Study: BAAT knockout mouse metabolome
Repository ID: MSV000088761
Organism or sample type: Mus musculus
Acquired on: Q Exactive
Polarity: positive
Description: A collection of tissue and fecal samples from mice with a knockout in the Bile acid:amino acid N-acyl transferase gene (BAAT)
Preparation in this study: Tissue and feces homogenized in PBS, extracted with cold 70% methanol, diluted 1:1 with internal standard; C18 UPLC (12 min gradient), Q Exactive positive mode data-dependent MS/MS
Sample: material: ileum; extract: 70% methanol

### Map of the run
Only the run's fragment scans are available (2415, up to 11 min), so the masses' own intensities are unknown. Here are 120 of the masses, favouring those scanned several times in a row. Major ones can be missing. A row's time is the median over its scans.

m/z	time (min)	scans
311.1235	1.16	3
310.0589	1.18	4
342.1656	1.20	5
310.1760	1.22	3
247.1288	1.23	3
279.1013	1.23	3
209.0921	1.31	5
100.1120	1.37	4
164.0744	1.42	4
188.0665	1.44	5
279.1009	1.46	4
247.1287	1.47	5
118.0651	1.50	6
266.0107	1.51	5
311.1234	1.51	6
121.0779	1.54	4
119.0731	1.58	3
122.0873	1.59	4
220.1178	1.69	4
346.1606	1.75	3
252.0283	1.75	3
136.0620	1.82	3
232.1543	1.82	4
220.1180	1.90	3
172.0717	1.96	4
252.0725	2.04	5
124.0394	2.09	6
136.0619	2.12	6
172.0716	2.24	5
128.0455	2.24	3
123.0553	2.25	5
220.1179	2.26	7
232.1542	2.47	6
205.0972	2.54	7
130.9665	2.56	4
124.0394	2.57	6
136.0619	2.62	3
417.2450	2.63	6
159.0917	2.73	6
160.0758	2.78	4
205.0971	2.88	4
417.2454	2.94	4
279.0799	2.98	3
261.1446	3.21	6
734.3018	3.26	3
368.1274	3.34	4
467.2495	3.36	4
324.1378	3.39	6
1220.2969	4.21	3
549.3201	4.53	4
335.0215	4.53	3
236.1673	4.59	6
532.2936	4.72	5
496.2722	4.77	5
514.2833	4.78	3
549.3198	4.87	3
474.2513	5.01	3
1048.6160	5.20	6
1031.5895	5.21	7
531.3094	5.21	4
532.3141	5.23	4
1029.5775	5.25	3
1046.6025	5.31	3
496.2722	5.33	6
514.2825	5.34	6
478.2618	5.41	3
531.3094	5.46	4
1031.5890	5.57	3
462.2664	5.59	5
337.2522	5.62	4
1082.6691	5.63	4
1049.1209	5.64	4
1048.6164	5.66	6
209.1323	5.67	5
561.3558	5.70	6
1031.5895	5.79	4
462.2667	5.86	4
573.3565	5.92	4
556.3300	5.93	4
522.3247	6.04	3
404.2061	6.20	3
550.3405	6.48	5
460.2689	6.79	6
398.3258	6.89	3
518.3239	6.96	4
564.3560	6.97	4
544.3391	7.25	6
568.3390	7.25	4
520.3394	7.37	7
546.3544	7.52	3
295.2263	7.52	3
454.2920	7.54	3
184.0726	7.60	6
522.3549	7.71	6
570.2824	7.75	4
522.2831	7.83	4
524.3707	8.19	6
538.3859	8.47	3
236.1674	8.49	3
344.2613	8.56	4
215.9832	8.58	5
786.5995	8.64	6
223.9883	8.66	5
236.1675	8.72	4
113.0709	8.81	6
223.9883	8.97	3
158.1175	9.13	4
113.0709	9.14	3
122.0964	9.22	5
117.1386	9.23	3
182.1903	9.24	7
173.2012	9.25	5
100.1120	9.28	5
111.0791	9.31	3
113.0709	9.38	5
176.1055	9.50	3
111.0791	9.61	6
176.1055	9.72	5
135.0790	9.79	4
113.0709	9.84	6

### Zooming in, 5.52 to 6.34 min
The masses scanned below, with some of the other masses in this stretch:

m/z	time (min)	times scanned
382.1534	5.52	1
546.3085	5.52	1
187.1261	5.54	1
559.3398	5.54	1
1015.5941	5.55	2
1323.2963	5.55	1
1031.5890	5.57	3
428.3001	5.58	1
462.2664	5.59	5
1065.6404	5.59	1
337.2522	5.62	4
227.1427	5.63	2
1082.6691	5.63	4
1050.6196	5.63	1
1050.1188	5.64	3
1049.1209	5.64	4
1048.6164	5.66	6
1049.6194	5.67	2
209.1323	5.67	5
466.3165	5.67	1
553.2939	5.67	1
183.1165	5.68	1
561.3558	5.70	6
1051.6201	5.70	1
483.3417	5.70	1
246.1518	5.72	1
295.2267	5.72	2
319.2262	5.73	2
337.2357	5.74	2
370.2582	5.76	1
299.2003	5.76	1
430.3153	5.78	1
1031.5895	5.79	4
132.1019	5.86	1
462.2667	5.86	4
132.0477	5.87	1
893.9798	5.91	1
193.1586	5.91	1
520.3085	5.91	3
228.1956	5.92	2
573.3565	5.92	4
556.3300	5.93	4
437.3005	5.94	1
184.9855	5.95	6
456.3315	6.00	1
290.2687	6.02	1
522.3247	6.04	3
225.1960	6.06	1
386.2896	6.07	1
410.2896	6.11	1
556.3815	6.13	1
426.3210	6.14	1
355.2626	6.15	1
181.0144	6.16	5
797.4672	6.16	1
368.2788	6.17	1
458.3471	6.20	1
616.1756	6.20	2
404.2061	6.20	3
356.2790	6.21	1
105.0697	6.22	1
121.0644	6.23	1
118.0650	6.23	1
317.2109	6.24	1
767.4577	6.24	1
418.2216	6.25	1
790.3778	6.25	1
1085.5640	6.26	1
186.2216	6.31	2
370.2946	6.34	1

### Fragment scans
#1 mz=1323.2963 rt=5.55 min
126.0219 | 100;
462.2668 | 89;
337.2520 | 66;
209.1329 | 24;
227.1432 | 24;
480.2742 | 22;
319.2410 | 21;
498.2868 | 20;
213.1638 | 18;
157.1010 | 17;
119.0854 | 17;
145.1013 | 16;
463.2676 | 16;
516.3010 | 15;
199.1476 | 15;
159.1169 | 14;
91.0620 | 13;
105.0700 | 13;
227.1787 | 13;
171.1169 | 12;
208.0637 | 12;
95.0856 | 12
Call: Fragments with one fitting formula: 171.1169 C13H15+, 159.1169 C12H15+, 157.1010 C12H13+, 145.1013 C11H13+, 119.0854 C9H11+, 105.0700 C8H9+, 95.0856 C7H11+. No confident formula. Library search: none.

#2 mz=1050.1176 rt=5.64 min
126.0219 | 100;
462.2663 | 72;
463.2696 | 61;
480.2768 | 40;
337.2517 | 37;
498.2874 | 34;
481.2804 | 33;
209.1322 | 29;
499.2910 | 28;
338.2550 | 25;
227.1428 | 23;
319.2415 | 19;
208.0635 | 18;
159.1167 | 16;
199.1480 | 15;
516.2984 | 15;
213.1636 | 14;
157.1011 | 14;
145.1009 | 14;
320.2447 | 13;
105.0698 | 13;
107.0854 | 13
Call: Fragments with one fitting formula: 159.1167 C12H15+, 157.1011 C12H13+, 145.1009 C11H13+, 107.0854 C8H11+, 105.0698 C8H9+. No confident formula. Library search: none.

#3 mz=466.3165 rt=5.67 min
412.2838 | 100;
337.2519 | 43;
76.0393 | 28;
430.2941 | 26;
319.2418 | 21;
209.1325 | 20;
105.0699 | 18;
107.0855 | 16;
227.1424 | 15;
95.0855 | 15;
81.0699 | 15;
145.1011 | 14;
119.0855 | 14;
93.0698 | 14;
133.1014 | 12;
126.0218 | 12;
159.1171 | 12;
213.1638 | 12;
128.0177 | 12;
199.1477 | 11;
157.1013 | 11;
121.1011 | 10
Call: [M+H]+, C26H43NO6, CC(CCC(O)=NCC(=O)O)C1CCC2C3C(O)CC4CC(O)CCC4(C)C3CC(O)C12C, glycocholic acid [level 2].
Fragment ions: 76.0393 C2H6NO2+ | 81.0699 C6H9+ | 93.0698 C7H9+ | 95.0855 C7H11+ | 105.0699 C8H9+ | 107.0855 C8H11+ | 119.0855 C9H11+ | 121.1011 C9H13+ | 133.1014 C10H13+ | 145.1011 C11H13+ | 157.1013 C12H13+ | 159.1171 C12H15+ | 199.1477 C15H19+ | 209.1325 C16H17+ | 213.1638 C16H21+ | 227.1424 C16H19O+ | 319.2418 C24H31+ | 337.2519 C24H33O+ | 412.2838 C26H38NO3+ loss of 3 H2O | 430.2941 C26H40NO4+ loss of 2 H2O

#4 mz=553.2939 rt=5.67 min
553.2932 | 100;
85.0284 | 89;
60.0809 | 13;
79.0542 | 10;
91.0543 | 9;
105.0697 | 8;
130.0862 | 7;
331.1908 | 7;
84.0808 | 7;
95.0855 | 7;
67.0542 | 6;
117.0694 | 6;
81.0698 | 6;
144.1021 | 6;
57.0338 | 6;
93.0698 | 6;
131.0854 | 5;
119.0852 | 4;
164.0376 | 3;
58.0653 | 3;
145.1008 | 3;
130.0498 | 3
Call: Formula candidates: C28H45N2O7S+ 0.61. Assuming C28H45N2O7S+: fragment formulas: 331.1908 C20H27O4+, 144.1021 C7H14NO2+, 131.0854 C10H11+, 130.0862 C6H12NO2+, 119.0852 C9H11+, 117.0694 C9H9+, 105.0697 C8H9+, 95.0855 C7H11+, 93.0698 C7H9+, 91.0543 C7H7+, 85.0284 C4H5O2+, 84.0808 C5H10N+, 81.0698 C6H9+, 79.0542 C6H7+, 67.0542 C5H7+, 60.0809 C3H10N+, 57.0338 C3H5O+. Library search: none.

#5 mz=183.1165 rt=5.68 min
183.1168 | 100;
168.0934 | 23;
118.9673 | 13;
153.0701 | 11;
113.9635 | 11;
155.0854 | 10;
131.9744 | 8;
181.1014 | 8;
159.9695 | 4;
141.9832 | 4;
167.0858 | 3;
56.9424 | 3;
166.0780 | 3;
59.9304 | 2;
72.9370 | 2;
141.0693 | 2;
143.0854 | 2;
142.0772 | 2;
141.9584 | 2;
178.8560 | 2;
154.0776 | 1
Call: The ion is C14H15+.

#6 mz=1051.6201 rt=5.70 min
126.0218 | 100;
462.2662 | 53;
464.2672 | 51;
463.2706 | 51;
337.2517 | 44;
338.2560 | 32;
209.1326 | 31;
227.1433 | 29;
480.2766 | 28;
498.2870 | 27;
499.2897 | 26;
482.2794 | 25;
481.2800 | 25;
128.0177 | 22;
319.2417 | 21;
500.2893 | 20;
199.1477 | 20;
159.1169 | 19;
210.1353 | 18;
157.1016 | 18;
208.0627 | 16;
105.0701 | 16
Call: Best ion formula, uncertain: C48H97N2O18P2+. This ion alone may not settle the call. Estimated probability 0.57.
Fragment ions: 105.0701 C8H9+ | 159.1169 C12H15+ | 208.0627 C13H8N2O+• | 210.1353 C11H18N2O2+• | 337.2517 C24H33O+ | 338.2560 C19H34N2O3+• | 482.2794 C22H46NO6P2+ | 500.2893 C22H48NO7P2+

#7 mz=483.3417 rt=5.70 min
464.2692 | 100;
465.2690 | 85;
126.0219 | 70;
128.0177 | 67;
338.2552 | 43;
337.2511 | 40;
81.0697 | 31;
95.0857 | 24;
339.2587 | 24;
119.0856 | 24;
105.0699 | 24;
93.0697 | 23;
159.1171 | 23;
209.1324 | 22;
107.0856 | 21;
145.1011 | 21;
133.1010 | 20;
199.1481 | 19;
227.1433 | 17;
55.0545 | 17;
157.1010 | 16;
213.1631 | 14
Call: Comes out with scan 3, and together they fit one molecule, C26H43NO6, as [M+H]+ there and [M+NH4]+ here. So this ion is probably C26H47N2O6+.
Fragment ions: 55.0545 C4H7+ | 81.0697 C6H9+ | 93.0697 C7H9+ | 95.0857 C7H11+ | 105.0699 C8H9+ | 107.0856 C8H11+ | 119.0856 C9H11+ | 133.1010 C10H13+ | 145.1011 C11H13+ | 157.1010 C12H13+ | 159.1171 C12H15+ | 199.1481 C15H19+ | 209.1324 C16H17+ | 213.1631 C16H21+ | 227.1433 C16H19O+ | 338.2552 C19H34N2O3+•

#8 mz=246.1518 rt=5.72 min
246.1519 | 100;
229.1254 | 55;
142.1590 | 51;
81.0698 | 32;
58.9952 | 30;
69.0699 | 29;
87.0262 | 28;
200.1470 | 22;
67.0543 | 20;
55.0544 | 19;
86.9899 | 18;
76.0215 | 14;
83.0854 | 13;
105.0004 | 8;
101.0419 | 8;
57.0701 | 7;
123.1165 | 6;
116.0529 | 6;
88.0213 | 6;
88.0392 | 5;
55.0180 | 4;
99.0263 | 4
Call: [M+H]+ of C12H23NO2S, probably 2-octyl-1,3-thiazolidine-4-carboxylic acid, CCCCCCCCC1NC(C(=O)O)CS1. Estimated probability 0.70.
Chance of each structure for C12H23NO2S [M+H]+: 2-octyl-1,3-thiazolidine-4-carboxylic acid, CCCCCCCCC1NC(C(=O)O)CS1, p=70% | other, p=30%
Fragment ions: 55.0180 C3H3O+ loss of C9H21NOS | 55.0544 C4H7+ loss of C8H17NO2S | 57.0701 C4H9+ loss of C8H15NO2S | 58.9952 C2H3S+ loss of C10H21NO2 | 67.0543 C5H7+ loss of C7H17NO2S | 69.0699 C5H9+ loss of C7H15NO2S | 76.0215 C2H6NS+ loss of C10H18O2 | 81.0698 C6H9+ loss of C6H15NO2S | 83.0854 C6H11+ loss of C6H13NO2S | 86.9899 C3H3OS+ loss of C9H21NO | 87.0262 C4H7S+ loss of C8H17NO2 | 88.0213 C3H6NS+ loss of C9H18O2 | 88.0392 C3H6NO2+ loss of C9H18S | 99.0263 C5H7S+ loss of C7H17NO2 | 101.0419 C5H9S+ loss of C7H15NO2 | 105.0004 C3H5O2S+ loss of C9H19N | 116.0529 C5H10NS+ loss of C7H14O2 | 123.1165 C9H15+ loss of C3H9NO2S | 142.1590 C9H20N+ loss of C3H4O2S | 200.1470 C11H22NS+ loss of CH2O2 | 229.1254 C12H21O2S+ loss of NH3 | 246.1519 precursor

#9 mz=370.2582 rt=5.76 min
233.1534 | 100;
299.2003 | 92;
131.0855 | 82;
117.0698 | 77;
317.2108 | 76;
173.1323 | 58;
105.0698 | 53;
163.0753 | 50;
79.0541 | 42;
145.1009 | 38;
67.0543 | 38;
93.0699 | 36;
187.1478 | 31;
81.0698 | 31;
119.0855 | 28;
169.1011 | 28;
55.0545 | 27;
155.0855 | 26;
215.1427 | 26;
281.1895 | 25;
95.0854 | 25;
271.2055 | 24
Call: The ion is C20H36NO5+. Estimated probability 1.00. Likely class: Fatty Acyls.
Fragment ions: 55.0545 C4H7+ | 67.0543 C5H7+ | 79.0541 C6H7+ | 81.0698 C6H9+ | 93.0699 C7H9+ | 95.0854 C7H11+ | 105.0698 C8H9+ | 117.0698 C9H9+ | 119.0855 C9H11+ | 131.0855 C10H11+ | 145.1009 C11H13+ | 155.0855 C12H11+ | 163.0753 C10H11O2+ | 169.1011 C13H13+ | 173.1323 C13H17+ | 187.1478 C14H19+ | 271.2055 C19H27O+ | 281.1895 C20H25O+ | 299.2003 C20H27O2+ | 317.2108 C20H29O3+ loss of 2 H2O + NH3

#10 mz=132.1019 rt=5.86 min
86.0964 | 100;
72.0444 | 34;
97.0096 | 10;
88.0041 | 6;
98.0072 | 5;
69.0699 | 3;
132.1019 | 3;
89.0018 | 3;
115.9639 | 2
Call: Tentatively Leucine, CC(C)CC(N)C(=O)O or a related isomer (C6H13NO2, [M+H]+). Estimated probability 0.68. Likely class: Carboxylic acids and derivatives.
Fragment ions: 72.0444 C3H6NO+ loss of C3H8O | 86.0964 C5H12N+ loss of CH2O2 | 132.1019 precursor

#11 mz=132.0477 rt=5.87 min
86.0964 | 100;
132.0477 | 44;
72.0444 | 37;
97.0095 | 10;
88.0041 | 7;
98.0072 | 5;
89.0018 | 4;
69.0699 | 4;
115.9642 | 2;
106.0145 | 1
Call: Fragments with one fitting formula: 72.0444 C3H6NO+. No confident formula. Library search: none.

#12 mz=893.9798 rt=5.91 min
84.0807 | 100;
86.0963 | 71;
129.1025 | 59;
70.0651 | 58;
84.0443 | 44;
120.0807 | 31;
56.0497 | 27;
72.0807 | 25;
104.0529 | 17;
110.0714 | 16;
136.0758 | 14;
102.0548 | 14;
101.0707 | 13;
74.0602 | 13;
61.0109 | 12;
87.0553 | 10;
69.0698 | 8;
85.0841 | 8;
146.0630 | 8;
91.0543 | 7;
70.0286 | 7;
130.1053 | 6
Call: Fragments with one fitting formula: 136.0758 C8H10NO+, 129.1025 C6H13N2O+, 120.0807 C8H10N+, 110.0714 C5H8N3+, 102.0548 C4H8NO2+, 101.0707 C4H9N2O+, 91.0543 C7H7+, 87.0553 C3H7N2O+, 86.0963 C5H12N+, 84.0807 C5H10N+, 84.0443 C4H6NO+, 74.0602 C3H8NO+, 72.0807 C4H10N+, 70.0651 C4H8N+, 70.0286 C3H4NO+, 69.0698 C5H9+, 56.0497 C3H6N+. Often a marker: 120.0807 (phenylalanine immonium), 110.0714 (histidine immonium), 86.0963 (leucine or isoleucine immonium); isomers are possible. No confident formula. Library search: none.

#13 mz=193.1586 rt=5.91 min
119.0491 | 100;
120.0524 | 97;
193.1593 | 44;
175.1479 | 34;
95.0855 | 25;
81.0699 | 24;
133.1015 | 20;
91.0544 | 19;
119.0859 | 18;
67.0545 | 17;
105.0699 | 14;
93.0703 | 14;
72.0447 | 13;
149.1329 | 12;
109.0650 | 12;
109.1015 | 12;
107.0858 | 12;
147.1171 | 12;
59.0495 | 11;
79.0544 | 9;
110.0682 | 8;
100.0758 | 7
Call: The ion is C13H21O+. Estimated probability 1.00.
Fragment ions: 59.0495 C3H7O+ loss of C10H14 | 67.0545 C5H7+ loss of C8H14O | 79.0544 C6H7+ loss of C7H14O | 81.0699 C6H9+ loss of C7H12O | 91.0544 C7H7+ loss of C6H14O | 93.0703 C7H9+ loss of C6H12O | 95.0855 C7H11+ loss of C6H10O | 105.0699 C8H9+ loss of C5H12O | 107.0858 C8H11+ loss of C5H10O | 109.0650 C7H9O+ loss of C6H12 | 109.1015 C8H13+ loss of C5H8O | 119.0859 C9H11+ loss of C4H10O | 133.1015 C10H13+ loss of C3H8O | 147.1171 C11H15+ loss of C2H6O | 149.1329 C11H17+ loss of C2H4O | 175.1479 C13H19+ loss of H2O | 193.1593 precursor

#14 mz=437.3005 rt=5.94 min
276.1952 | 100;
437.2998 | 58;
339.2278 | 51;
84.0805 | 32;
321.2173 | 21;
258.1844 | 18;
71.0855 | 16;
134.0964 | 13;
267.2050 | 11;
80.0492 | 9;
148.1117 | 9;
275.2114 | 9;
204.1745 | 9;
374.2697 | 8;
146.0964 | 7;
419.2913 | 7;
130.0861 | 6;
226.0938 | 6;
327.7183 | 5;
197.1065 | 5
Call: Ion C24H41N2O5+, likely [M+H]+ of C24H40N2O5; structure open. A better scan would help confirm this. Estimated probability 0.82.
Fragment ions: 71.0855 C5H11+ | 80.0492 C5H6N+ | 84.0805 C5H10N+ | 130.0861 C6H12NO2+ | 134.0964 C9H12N+ | 146.0964 C10H12N+ | 148.1117 C10H14N+ | 197.1065 C13H13N2+ | 204.1745 C14H22N+ | 258.1844 C17H24NO+ loss of C7H17NO4 | 275.2114 C17H27N2O+ loss of C7H14O4 | 276.1952 C17H26NO2+ loss of C7H15NO3 | 321.2173 C18H29N2O3+ loss of C6H12O2 | 339.2278 C18H31N2O4+ loss of C6H10O | 374.2697 C23H36NO3+ loss of CH5NO2 | 419.2913 C24H39N2O4+ loss of H2O | 437.2998 precursor

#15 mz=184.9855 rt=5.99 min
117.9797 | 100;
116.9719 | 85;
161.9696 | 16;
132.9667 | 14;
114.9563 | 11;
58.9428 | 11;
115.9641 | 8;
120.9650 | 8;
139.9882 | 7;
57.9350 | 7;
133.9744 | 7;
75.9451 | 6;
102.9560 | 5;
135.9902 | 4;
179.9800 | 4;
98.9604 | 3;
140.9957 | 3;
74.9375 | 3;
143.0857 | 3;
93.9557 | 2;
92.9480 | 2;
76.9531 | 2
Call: Reads as inorganic or metal-containing ion. Estimated probability 0.80.

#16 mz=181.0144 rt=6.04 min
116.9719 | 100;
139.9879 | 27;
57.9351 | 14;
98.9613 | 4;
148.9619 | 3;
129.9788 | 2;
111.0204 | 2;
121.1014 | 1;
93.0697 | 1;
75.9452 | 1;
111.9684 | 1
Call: Reads as inorganic or metal-containing ion. Estimated probability 0.80.

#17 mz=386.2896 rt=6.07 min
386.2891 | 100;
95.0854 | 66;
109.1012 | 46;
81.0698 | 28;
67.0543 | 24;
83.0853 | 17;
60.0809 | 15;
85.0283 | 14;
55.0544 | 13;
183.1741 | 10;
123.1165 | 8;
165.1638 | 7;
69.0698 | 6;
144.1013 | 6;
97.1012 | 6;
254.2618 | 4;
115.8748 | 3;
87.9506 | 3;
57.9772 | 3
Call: The ion is C21H40NO5+. Estimated probability 1.00. Likely class: Fatty Acyls.
Fragment ions: 55.0544 C4H7+ | 60.0809 C3H10N+ | 67.0543 C5H7+ | 69.0698 C5H9+ | 81.0698 C6H9+ | 83.0853 C6H11+ | 85.0283 C4H5O2+ | 95.0854 C7H11+ | 97.1012 C7H13+ | 109.1012 C8H13+ | 123.1165 C9H15+ | 144.1013 C7H14NO2+ | 165.1638 C12H21+ | 183.1741 C12H23O+ | 386.2891 precursor

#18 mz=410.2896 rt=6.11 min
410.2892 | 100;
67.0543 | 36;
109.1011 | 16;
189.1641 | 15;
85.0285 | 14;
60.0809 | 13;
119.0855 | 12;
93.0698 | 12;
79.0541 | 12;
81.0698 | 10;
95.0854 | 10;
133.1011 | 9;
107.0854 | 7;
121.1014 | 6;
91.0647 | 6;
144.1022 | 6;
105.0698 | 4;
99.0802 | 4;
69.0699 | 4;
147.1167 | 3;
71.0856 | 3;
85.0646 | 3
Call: Ion C23H40NO5+, likely [M+H]+ of C23H39NO5; structure open. Estimated probability 0.80.
Fragment ions: 60.0809 C3H10N+ | 67.0543 C5H7+ | 69.0699 C5H9+ | 71.0856 C5H11+ | 79.0541 C6H7+ | 81.0698 C6H9+ | 85.0285 C4H5O2+ | 85.0646 C5H9O+ | 93.0698 C7H9+ | 95.0854 C7H11+ | 99.0802 C6H11O+ | 105.0698 C8H9+ | 107.0854 C8H11+ | 109.1011 C8H13+ | 119.0855 C9H11+ | 121.1014 C9H13+ | 133.1011 C10H13+ | 144.1022 C7H14NO2+ | 147.1167 C11H15+ | 189.1641 C14H21+ | 410.2892 precursor

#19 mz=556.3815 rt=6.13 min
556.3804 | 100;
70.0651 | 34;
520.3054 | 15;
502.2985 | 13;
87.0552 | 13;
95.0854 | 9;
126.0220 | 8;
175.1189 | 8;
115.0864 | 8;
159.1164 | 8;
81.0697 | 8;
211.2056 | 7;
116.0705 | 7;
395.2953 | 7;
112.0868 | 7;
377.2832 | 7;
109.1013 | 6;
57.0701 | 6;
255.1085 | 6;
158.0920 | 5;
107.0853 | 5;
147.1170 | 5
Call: Ion C26H50N7O6+, likely [M+H]+ of C26H49N7O6; structure open. A better scan would help confirm this. Estimated probability 0.80.
Fragment ions: 57.0701 C4H9+ | 70.0651 C4H8N+ | 81.0697 C6H9+ | 87.0552 C3H7N2O+ | 95.0854 C7H11+ | 107.0853 C8H11+ | 109.1013 C8H13+ | 112.0868 C5H10N3+ | 115.0864 C5H11N2O+ | 116.0705 C5H10NO2+ | 147.1170 C11H15+ | 158.0920 C6H12N3O2+ | 159.1164 C12H15+ | 175.1189 C6H15N4O2+ | 211.2056 C14H27O+ | 255.1085 C10H15N4O4+ | 556.3804 precursor

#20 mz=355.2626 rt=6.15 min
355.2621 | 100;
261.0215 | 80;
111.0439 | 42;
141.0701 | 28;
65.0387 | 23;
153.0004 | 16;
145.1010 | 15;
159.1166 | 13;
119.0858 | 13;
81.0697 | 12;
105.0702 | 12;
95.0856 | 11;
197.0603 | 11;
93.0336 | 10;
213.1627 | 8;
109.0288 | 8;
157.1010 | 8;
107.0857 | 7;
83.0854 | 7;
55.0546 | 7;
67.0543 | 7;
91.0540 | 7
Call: Best ion formula, uncertain: C24H35O2+. Possibly formed in the source. Estimated probability 0.71.
Fragment ions: 55.0546 C4H7+ | 65.0387 C5H5+ | 67.0543 C5H7+ | 81.0697 C6H9+ | 83.0854 C6H11+ | 91.0540 C7H7+ | 93.0336 C6H5O+ | 95.0856 C7H11+ | 105.0702 C8H9+ | 107.0857 C8H11+ | 109.0288 C6H5O2+ | 111.0439 C6H7O2+ | 119.0858 C9H11+ | 141.0701 C11H9+ | 145.1010 C11H13+ | 157.1010 C12H13+ loss of C12H22O2 | 159.1166 C12H15+ loss of C12H20O2 | 213.1627 C16H21+ loss of C8H14O2 | 355.2621 precursor

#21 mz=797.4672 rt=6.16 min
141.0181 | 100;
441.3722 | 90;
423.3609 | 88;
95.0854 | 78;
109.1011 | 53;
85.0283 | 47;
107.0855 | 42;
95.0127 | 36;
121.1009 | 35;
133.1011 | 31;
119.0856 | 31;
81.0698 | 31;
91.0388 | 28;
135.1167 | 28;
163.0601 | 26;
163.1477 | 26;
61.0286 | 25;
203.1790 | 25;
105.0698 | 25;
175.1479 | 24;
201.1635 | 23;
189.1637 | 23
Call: Tentatively Soyasaponin III, CC1(C)CC(O)C2(C)CCC3(C)C(=CCC4C5(C)CCC(OC6OC(C(=O)O)C(O)C(O)C6OC6OC(CO)C(O)C(O)C6O)C(C)(CO)C5CCC43C)C2C1 or a related isomer (C42H68O14, [M+H]+). Estimated probability 0.52.
Chance of each structure for C42H68O14 [M+H]+: Soyasaponin III, CC1(C)CC(O)C2(C)CCC3(C)C(=CCC4C5(C)CCC(OC6OC(C(=O)O)C(O)C(O)C6OC6OC(CO)C(O)C(O)C6O)C(C)(CO)C5CCC43C)C2C1, p=29% | other, p=71%
Fragment ions: 61.0286 C2H5O2+ | 81.0698 C6H9+ | 85.0283 C4H5O2+ | 91.0388 C3H7O3+ | 95.0127 C5H3O2+ | 95.0854 C7H11+ | 105.0698 C8H9+ | 107.0855 C8H11+ | 109.1011 C8H13+ | 119.0856 C9H11+ | 121.1009 C9H13+ | 133.1011 C10H13+ | 135.1167 C10H15+ | 141.0181 C6H5O4+ | 163.0601 C6H11O5+ | 163.1477 C12H19+ | 175.1479 C13H19+ | 189.1637 C14H21+ | 201.1635 C15H21+ | 203.1790 C15H23+ | 423.3609 C30H47O+ | 441.3722 C30H49O2+

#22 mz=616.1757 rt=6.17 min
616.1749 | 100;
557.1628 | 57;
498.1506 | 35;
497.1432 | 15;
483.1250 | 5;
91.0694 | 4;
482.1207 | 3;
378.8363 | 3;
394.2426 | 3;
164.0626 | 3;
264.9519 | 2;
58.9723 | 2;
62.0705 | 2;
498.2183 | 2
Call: Formula candidates: C24H36NNaO14P+ 0.46. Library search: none.

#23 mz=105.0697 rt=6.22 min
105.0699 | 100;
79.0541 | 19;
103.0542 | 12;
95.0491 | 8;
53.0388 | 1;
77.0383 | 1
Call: The ion is C8H9+.

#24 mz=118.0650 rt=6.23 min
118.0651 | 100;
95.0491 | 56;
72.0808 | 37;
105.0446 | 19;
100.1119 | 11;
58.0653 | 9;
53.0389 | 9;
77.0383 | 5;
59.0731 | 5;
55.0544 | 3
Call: The ion is C8H8N+.

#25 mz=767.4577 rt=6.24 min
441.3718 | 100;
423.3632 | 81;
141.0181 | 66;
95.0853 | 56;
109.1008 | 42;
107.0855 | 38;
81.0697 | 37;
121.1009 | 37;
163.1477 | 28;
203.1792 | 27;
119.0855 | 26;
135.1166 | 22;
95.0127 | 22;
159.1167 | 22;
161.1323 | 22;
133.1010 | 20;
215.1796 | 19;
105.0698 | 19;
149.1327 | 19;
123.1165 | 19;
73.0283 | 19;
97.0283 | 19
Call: [M+H]+ of C41H66O13; probably Soyasaponin IV, CC1(C)CC(O)C2(C)CCC3(C)C(=CCC4C5(C)CCC(OC6OC(C(=O)O)C(O)C(O)C6OC6OCC(O)C(O)C6O)C(C)(CO)C5CCC43C)C2C1 or a near isomer. Estimated probability 0.90. Likely class: Prenol lipids.
Chance of each structure for C41H66O13 [M+H]+: Soyasaponin IV, CC1(C)CC(O)C2(C)CCC3(C)C(=CCC4C5(C)CCC(OC6OC(C(=O)O)C(O)C(O)C6OC6OCC(O)C(O)C6O)C(C)(CO)C5CCC43C)C2C1, p=18% | other, p=82%
Fragment ions: 73.0283 C3H5O2+ | 81.0697 C6H9+ | 95.0127 C5H3O2+ | 95.0853 C7H11+ | 97.0283 C5H5O2+ | 105.0698 C8H9+ | 107.0855 C8H11+ | 109.1008 C8H13+ | 119.0855 C9H11+ | 121.1009 C9H13+ | 123.1165 C9H15+ | 133.1010 C10H13+ | 135.1166 C10H15+ | 141.0181 C6H5O4+ | 149.1327 C11H17+ | 159.1167 C12H15+ | 161.1323 C12H17+ | 163.1477 C12H19+ | 203.1792 C15H23+ | 215.1796 C16H23+ | 423.3632 C30H47O+ | 441.3718 C30H49O2+

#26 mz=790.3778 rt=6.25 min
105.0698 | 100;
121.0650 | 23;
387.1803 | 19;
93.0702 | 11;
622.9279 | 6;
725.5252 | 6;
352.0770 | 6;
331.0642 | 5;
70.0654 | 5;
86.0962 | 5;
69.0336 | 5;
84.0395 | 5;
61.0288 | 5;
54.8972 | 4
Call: Best ion formula, uncertain: C44H56NO12+. This ion alone may not settle the call. Estimated probability 0.82.
Fragment ions: 61.0288 C2H5O2+ | 69.0336 C4H5O+ | 70.0654 C4H8N+ | 86.0962 C5H12N+ | 93.0702 C7H9+ | 105.0698 C8H9+ | 121.0650 C8H9O+ | 387.1803 C22H27O6+

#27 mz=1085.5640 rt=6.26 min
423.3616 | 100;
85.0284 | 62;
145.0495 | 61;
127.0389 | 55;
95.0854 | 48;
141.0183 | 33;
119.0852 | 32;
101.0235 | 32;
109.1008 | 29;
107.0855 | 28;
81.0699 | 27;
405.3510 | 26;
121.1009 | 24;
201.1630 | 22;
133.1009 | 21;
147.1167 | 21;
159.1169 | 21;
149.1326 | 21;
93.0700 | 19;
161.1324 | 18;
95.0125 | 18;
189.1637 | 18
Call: Fragments with one fitting formula: 161.1324 C12H17+, 159.1169 C12H15+, 149.1326 C11H17+, 147.1167 C11H15+, 145.0495 C6H9O4+, 141.0183 C6H5O4+, 133.1009 C10H13+, 127.0389 C6H7O3+, 121.1009 C9H13+, 119.0852 C9H11+, 109.1008 C8H13+, 107.0855 C8H11+, 101.0235 C4H5O3+, 95.0854 C7H11+, 95.0125 C5H3O2+, 93.0700 C7H9+, 85.0284 C4H5O2+, 81.0699 C6H9+. No confident formula. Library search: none.

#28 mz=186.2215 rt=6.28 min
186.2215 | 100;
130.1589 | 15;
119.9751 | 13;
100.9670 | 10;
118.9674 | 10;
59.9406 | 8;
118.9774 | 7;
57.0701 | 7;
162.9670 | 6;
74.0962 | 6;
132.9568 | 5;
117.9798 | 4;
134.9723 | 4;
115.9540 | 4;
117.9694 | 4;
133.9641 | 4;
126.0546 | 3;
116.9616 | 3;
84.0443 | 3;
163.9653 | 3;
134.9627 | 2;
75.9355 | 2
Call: The ion is C12H28N+.

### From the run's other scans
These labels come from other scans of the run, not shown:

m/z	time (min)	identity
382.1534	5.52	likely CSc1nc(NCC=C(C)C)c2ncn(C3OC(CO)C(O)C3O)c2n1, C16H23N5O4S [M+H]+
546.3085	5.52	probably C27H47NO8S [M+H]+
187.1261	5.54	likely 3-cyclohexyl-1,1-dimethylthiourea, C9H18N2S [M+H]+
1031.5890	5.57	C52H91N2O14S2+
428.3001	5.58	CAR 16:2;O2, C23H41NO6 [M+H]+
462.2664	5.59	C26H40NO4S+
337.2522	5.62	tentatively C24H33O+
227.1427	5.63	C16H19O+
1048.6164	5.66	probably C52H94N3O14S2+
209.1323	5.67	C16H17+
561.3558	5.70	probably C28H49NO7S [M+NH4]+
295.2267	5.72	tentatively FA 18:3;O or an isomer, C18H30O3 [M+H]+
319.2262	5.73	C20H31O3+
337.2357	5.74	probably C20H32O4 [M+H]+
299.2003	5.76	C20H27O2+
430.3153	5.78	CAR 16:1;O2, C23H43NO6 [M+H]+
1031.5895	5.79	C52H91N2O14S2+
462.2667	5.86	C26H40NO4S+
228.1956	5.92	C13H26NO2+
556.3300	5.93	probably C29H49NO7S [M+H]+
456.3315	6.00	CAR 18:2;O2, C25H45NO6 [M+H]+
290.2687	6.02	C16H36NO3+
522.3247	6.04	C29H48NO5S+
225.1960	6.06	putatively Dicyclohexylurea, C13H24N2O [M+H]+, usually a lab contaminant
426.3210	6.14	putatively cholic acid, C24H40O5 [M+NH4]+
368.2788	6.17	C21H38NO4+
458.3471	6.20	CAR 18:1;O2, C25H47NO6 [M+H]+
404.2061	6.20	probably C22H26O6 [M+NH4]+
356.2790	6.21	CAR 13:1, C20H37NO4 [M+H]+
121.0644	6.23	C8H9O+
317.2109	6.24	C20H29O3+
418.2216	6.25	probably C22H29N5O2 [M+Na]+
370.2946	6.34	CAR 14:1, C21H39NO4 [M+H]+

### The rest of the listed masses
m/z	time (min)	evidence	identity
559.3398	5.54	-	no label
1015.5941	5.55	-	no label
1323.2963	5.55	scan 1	no label
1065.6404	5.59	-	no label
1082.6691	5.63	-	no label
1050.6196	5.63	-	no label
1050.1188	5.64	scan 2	no label
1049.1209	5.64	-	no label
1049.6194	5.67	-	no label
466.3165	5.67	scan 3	putatively glycocholic acid, C26H43NO6 [M+H]+
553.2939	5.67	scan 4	no label
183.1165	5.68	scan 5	probably C14H15+
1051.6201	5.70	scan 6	tentatively C48H97N2O18P2+
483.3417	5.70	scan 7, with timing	probably [M+NH4]+ of the molecule that gives 466.3165 (putatively glycocholic acid)
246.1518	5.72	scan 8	likely 2-octyl-1,3-thiazolidine-4-carboxylic acid, C12H23NO2S [M+H]+
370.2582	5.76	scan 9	C20H36NO5+
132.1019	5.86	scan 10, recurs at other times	tentatively Leucine or an isomer, C6H13NO2 [M+H]+ (perhaps background, or a peak's tail)
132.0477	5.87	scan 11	no label
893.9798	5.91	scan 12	no label
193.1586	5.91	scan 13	C13H21O+
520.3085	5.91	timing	probably [M+H-2H2O]+ of the molecule that gives 556.3300 (C29H49NO7S)
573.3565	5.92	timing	probably [M+NH4]+ of the molecule that gives 556.3300 (C29H49NO7S)
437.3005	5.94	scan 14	probably C24H40N2O5 [M+H]+
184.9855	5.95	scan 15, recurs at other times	probably an inorganic or metal-containing ion (perhaps background, or a peak's tail)
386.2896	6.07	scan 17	C21H40NO5+
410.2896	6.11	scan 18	probably C23H39NO5 [M+H]+
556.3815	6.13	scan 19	probably C26H49N7O6 [M+H]+
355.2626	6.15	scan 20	tentatively C24H35O2+
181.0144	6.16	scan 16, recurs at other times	probably an inorganic or metal-containing ion (perhaps background, or a peak's tail)
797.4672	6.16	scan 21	tentatively Soyasaponin III or an isomer, C42H68O14 [M+H]+
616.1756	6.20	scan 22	no label
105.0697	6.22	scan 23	probably C8H9+
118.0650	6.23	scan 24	probably C8H8N+
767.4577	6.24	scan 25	likely Soyasaponin IV or an isomer, C41H66O13 [M+H]+
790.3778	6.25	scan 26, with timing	probably [2M+NH4]+ of the molecule that gives 404.2061 (C22H26O6)
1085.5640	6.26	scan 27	no label
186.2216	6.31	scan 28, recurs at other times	probably C12H28N+ (perhaps background, or a peak's tail)

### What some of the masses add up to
- At 5.67 min, 2 masses probably come from one molecule, putatively glycocholic acid (C26H43NO6): 466.3165 [M+H]+ and 483.3417 [M+NH4]+.
- At 5.93 min, 3 masses probably come from one molecule, C29H49NO7S: 556.3300 [M+H]+, 573.3565 [M+NH4]+ and 520.3085 [M+H-2H2O]+.
- At 6.20 min, 2 masses probably come from one molecule, C22H26O6: 404.2061 [M+NH4]+ and 790.3778 [2M+NH4]+.